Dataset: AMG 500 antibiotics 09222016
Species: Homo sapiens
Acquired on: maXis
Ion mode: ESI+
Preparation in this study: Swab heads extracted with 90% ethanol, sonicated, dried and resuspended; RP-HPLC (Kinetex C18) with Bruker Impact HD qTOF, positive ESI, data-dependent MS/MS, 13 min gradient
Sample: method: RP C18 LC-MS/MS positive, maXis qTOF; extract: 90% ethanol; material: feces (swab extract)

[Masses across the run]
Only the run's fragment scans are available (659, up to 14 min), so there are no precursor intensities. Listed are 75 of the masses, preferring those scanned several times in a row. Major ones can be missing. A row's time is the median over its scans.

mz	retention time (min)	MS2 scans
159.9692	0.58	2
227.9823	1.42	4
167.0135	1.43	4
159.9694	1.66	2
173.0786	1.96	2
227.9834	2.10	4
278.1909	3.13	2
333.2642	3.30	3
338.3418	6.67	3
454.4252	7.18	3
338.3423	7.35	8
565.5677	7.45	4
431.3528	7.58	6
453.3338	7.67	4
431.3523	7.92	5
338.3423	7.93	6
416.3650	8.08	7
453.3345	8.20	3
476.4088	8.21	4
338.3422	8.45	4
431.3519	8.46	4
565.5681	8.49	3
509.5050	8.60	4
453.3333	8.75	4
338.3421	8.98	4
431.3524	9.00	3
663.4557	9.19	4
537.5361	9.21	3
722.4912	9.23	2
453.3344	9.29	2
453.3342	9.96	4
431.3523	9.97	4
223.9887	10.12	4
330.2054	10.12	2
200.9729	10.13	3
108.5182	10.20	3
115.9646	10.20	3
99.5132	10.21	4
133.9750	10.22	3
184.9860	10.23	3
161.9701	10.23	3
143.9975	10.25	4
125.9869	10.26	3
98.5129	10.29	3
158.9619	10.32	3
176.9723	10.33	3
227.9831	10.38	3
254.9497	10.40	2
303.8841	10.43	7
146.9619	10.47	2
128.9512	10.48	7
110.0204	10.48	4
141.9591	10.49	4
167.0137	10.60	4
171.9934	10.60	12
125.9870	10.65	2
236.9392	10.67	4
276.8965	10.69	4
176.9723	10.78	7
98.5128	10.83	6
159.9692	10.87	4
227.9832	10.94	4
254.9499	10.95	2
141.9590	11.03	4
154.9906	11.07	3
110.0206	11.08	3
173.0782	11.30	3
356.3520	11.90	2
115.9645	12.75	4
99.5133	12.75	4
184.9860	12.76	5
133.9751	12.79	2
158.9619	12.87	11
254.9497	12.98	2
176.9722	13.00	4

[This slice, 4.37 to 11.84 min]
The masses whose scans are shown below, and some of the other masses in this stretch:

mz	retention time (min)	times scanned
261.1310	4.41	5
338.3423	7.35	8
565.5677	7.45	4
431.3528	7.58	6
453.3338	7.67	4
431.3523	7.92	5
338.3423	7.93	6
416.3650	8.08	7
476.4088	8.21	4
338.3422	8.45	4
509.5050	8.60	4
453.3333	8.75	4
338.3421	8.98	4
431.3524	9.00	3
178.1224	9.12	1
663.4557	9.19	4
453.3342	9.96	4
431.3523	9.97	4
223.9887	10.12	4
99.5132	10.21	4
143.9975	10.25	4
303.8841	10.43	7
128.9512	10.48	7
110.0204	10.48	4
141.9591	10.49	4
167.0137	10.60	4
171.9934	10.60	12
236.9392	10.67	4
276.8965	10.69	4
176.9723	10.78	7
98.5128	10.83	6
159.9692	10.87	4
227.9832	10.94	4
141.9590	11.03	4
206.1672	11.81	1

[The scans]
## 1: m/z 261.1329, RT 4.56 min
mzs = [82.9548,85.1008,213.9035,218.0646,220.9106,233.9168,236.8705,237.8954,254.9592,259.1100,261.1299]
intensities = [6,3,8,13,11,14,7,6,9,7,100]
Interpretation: Mass differences fit C6H8O6 to 85.1008. No confident formula. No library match.

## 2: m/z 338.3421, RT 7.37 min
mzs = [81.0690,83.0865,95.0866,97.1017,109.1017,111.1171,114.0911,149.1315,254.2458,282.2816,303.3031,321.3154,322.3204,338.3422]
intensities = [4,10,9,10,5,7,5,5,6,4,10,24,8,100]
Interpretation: C22H44NO+; most likely C22H43NO as [M+H]+. No structure assigned. Likely class: Fatty Acyls.
Peak assignments: 338.3422 = C22H44NO+ precursor; 321.3154 = C22H41O+ (loss of NH3); 303.3031 = C22H39+ (loss of H2O + NH3); 149.1315 = C11H17+; 114.0911 = C6H12NO+; 111.1171 = C8H15+; 109.1017 = C8H13+; 97.1017 = C7H13+; 83.0865 = C6H11+; 81.0690 = C6H9+

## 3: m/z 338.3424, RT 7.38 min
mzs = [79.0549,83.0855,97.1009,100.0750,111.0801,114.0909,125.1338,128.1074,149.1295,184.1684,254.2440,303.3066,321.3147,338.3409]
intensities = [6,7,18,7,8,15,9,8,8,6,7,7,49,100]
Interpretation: C22H44NO+; most likely C22H43NO as [M+H]+. No structure assigned.
Peak assignments: 338.3409 = C22H44NO+ precursor; 321.3147 = C22H41O+ (loss of NH3); 184.1684 = C11H22NO+; 128.1074 = C7H14NO+; 114.0909 = C6H12NO+; 111.0801 = C7H11O+; 100.0750 = C5H10NO+; 97.1009 = C7H13+; 83.0855 = C6H11+; 79.0549 = C6H7+

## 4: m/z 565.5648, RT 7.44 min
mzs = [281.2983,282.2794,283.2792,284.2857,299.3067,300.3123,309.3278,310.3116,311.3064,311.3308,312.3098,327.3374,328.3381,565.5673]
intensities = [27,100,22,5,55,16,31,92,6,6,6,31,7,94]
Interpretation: Likely N-[2-(hexadecanoylamino)ethyl]octadecanamide, CCCCCCCCCCCCCCCCCC(=O)NCCNC(=O)CCCCCCCCCCCCCCC or a close isomer (C36H72N2O2, [M+H]+).
Peak assignments: 565.5673 = C36H73N2O2+ precursor; 327.3374 = C20H43N2O+; 311.3308 = C21H43O+; 311.3064 = C19H39N2O+; 310.3116 = C20H40NO+; 309.3278 = C20H41N2+; 299.3067 = C18H39N2O+; 282.2794 = C18H36NO+

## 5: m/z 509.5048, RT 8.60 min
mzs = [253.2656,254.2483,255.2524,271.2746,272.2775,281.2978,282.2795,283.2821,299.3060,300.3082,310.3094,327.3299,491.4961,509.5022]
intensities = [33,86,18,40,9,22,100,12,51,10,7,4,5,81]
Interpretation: C32H65N2O2+; most likely C32H64N2O2 as [M+H]+. No structure assigned.
Peak assignments: 509.5022 = C32H65N2O2+ precursor; 491.4961 = C32H63N2O+ (loss of H2O); 310.3094 = C20H40NO+; 299.3060 = C18H39N2O+; 282.2795 = C18H36NO+; 271.2746 = C16H35N2O+; 254.2483 = C16H32NO+
Candidates for C32H64N2O2 [M+H]+, with the chance of each: N-[2-(tetradecanoylamino)ethyl]hexadecanamide, CCCCCCCCCCCCCCCC(=O)NCCNC(=O)CCCCCCCCCCCCC (50%); other (50%)

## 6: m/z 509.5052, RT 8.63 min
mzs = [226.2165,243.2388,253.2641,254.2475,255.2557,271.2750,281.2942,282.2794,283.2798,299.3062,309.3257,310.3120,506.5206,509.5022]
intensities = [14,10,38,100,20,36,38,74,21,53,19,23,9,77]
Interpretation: C32H65N2O2+; most likely C32H64N2O2 as [M+H]+. No structure assigned.
Peak assignments: 509.5022 = C32H65N2O2+ precursor; 310.3120 = C20H40NO+; 309.3257 = C20H41N2+; 299.3062 = C18H39N2O+; 282.2794 = C18H36NO+; 281.2942 = C18H37N2+; 271.2750 = C16H35N2O+; 254.2475 = C16H32NO+; 253.2641 = C16H33N2+; 226.2165 = C14H28NO+
Candidates for C32H64N2O2 [M+H]+, with the chance of each: N-[2-(tetradecanoylamino)ethyl]hexadecanamide, CCCCCCCCCCCCCCCC(=O)NCCNC(=O)CCCCCCCCCCCCC (50%); other (50%)

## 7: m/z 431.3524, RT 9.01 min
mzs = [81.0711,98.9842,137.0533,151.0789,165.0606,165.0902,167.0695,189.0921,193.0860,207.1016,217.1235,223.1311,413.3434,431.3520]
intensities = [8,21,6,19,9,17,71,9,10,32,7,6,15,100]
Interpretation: The ion is C28H47O3+.
Peak assignments: 413.3434 = C28H45O2+ (loss of H2O); 217.1235 = C14H17O2+; 207.1016 = C12H15O3+; 193.0860 = C11H13O3+; 189.0921 = C12H13O2+; 167.0695 = C9H11O3+; 165.0902 = C10H13O2+

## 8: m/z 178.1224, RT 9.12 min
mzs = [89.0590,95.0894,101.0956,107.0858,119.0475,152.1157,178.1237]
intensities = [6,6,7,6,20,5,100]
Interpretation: Ion formula probably C11H16NO+. This spectrum alone may not be enough to confirm it.

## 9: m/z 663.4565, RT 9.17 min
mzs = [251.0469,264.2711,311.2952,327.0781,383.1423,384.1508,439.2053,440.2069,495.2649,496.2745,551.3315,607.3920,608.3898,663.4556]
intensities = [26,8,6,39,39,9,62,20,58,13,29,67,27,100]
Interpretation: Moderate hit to Tris(2,4-di-tert-butylphenyl)phosphate, CC(C)(C)c1ccc(OP(=O)(Oc2ccc(C(C)(C)C)cc2C(C)(C)C)Oc2ccc(C(C)(C)C)cc2C(C)(C)C)c(C(C)(C)C)c1; C42H63O4P as [M+H]+. The formula is firmer than the structure.
Peak assignments: 663.4556 = C42H64O4P+ precursor; 607.3920 = C38H56O4P+ (loss of C4H8); 551.3315 = C34H48O4P+; 496.2745 = C30H41O4P+•; 495.2649 = C30H40O4P+; 439.2053 = C26H32O4P+; 383.1423 = C22H24O4P+

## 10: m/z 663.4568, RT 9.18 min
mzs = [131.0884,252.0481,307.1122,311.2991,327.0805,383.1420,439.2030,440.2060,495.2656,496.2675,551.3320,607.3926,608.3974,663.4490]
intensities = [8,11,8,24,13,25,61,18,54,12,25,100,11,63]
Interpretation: [M+H]+ of C42H63O4P. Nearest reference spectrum Tris(2,4-di-tert-butylphenyl)phosphate, c1cc(OP(=O)(Oc2ccc(C(C)(C)C)cc2C(C)(C)C)Oc2ccc(C(C)(C)C)cc2C(C)(C)C)c(C(C)(C)C)cc1C(C)(C)C; the fit is partial, so an isomer is as likely.
Peak assignments: 663.4490 = C42H64O4P+ precursor; 607.3926 = C38H56O4P+ (loss of C4H8); 495.2656 = C30H40O4P+; 439.2030 = C26H32O4P+; 383.1420 = C22H24O4P+

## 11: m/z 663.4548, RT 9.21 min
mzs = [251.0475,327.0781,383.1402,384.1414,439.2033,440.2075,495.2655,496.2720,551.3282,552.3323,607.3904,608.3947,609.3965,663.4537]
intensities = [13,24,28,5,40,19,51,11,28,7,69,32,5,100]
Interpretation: Neutral formula C42H63O4P ([M+H]+); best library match Tris(2,4-di-tert-butylphenyl)phosphate, SMILES P(=O)(Oc1ccc(C(C)(C)C)cc1C(C)(C)C)(Oc1ccc(C(C)(C)C)cc1C(C)(C)C)Oc1ccc(C(C)(C)C)cc1C(C)(C)C. Stereochemistry is not determined.
Peak assignments: 663.4537 = C42H64O4P+ precursor; 607.3904 = C38H56O4P+ (loss of C4H8); 551.3282 = C34H48O4P+; 496.2720 = C30H41O4P+•; 495.2655 = C30H40O4P+; 439.2033 = C26H32O4P+; 383.1402 = C22H24O4P+

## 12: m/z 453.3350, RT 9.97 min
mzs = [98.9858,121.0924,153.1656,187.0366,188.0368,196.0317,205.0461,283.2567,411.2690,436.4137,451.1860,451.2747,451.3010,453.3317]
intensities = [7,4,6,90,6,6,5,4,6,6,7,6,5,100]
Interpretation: The ion is C28H46NaO3+. This ion alone may not settle the call.
Peak assignments: 453.3317 = C28H46NaO3+ precursor; 187.0366 = C9H8NaO3+

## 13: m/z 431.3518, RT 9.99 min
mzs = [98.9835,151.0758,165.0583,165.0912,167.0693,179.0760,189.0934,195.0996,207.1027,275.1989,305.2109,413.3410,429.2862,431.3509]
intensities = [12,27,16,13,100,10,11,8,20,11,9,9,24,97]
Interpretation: The ion is C28H47O3+.
Peak assignments: 431.3509 = C28H47O3+ precursor; 413.3410 = C28H45O2+ (loss of H2O); 305.2109 = C19H29O3+; 275.1989 = C18H27O2+; 207.1027 = C12H15O3+; 167.0693 = C9H11O3+; 165.0912 = C10H13O2+; 151.0758 = C9H11O2+

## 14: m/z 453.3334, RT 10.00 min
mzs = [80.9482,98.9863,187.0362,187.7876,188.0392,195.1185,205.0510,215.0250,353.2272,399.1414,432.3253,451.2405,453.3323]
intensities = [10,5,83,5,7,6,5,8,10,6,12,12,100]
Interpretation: The ion is C28H46NaO3+. This ion alone may not settle the call.
Peak assignments: 453.3323 = C28H46NaO3+ precursor; 187.0362 = C9H8NaO3+

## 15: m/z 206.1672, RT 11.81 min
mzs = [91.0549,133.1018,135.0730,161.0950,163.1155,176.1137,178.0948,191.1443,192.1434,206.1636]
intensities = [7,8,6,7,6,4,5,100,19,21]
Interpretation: No confident formula. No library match.

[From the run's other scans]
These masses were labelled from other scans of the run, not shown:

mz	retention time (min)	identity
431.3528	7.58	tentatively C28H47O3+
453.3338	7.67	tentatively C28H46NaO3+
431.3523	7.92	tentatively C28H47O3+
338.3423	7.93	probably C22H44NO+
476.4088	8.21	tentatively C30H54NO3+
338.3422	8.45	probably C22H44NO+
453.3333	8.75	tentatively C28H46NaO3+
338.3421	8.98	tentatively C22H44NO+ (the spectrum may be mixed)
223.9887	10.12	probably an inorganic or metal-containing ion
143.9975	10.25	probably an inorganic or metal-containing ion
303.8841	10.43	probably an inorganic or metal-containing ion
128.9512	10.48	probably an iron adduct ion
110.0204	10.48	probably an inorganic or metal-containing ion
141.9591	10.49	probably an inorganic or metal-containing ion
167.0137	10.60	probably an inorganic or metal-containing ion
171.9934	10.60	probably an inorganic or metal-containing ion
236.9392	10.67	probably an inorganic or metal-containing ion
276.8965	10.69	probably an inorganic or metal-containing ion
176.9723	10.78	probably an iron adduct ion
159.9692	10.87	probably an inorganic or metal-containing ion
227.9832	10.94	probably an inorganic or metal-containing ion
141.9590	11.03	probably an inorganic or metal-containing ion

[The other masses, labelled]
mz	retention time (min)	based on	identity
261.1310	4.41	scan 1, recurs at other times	unlabelled (perhaps background, or a peak's tail)
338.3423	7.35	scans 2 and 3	probably C22H43NO [M+H]+
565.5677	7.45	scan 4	likely N-[2-(hexadecanoylamino)ethyl]octadecanamide or an isomer, C36H72N2O2 [M+H]+, usually a lab contaminant
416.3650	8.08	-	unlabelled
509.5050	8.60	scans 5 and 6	probably C32H64N2O2 [M+H]+
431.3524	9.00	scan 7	C28H47O3+
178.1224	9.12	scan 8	tentatively C11H16NO+
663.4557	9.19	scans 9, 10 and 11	putatively Tris(2,4-di-tert-butylphenyl)phosphate, C42H63O4P [M+H]+, usually a lab contaminant
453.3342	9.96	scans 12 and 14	probably C28H46NaO3+
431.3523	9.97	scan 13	C28H47O3+
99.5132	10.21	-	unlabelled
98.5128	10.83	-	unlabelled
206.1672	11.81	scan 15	unlabelled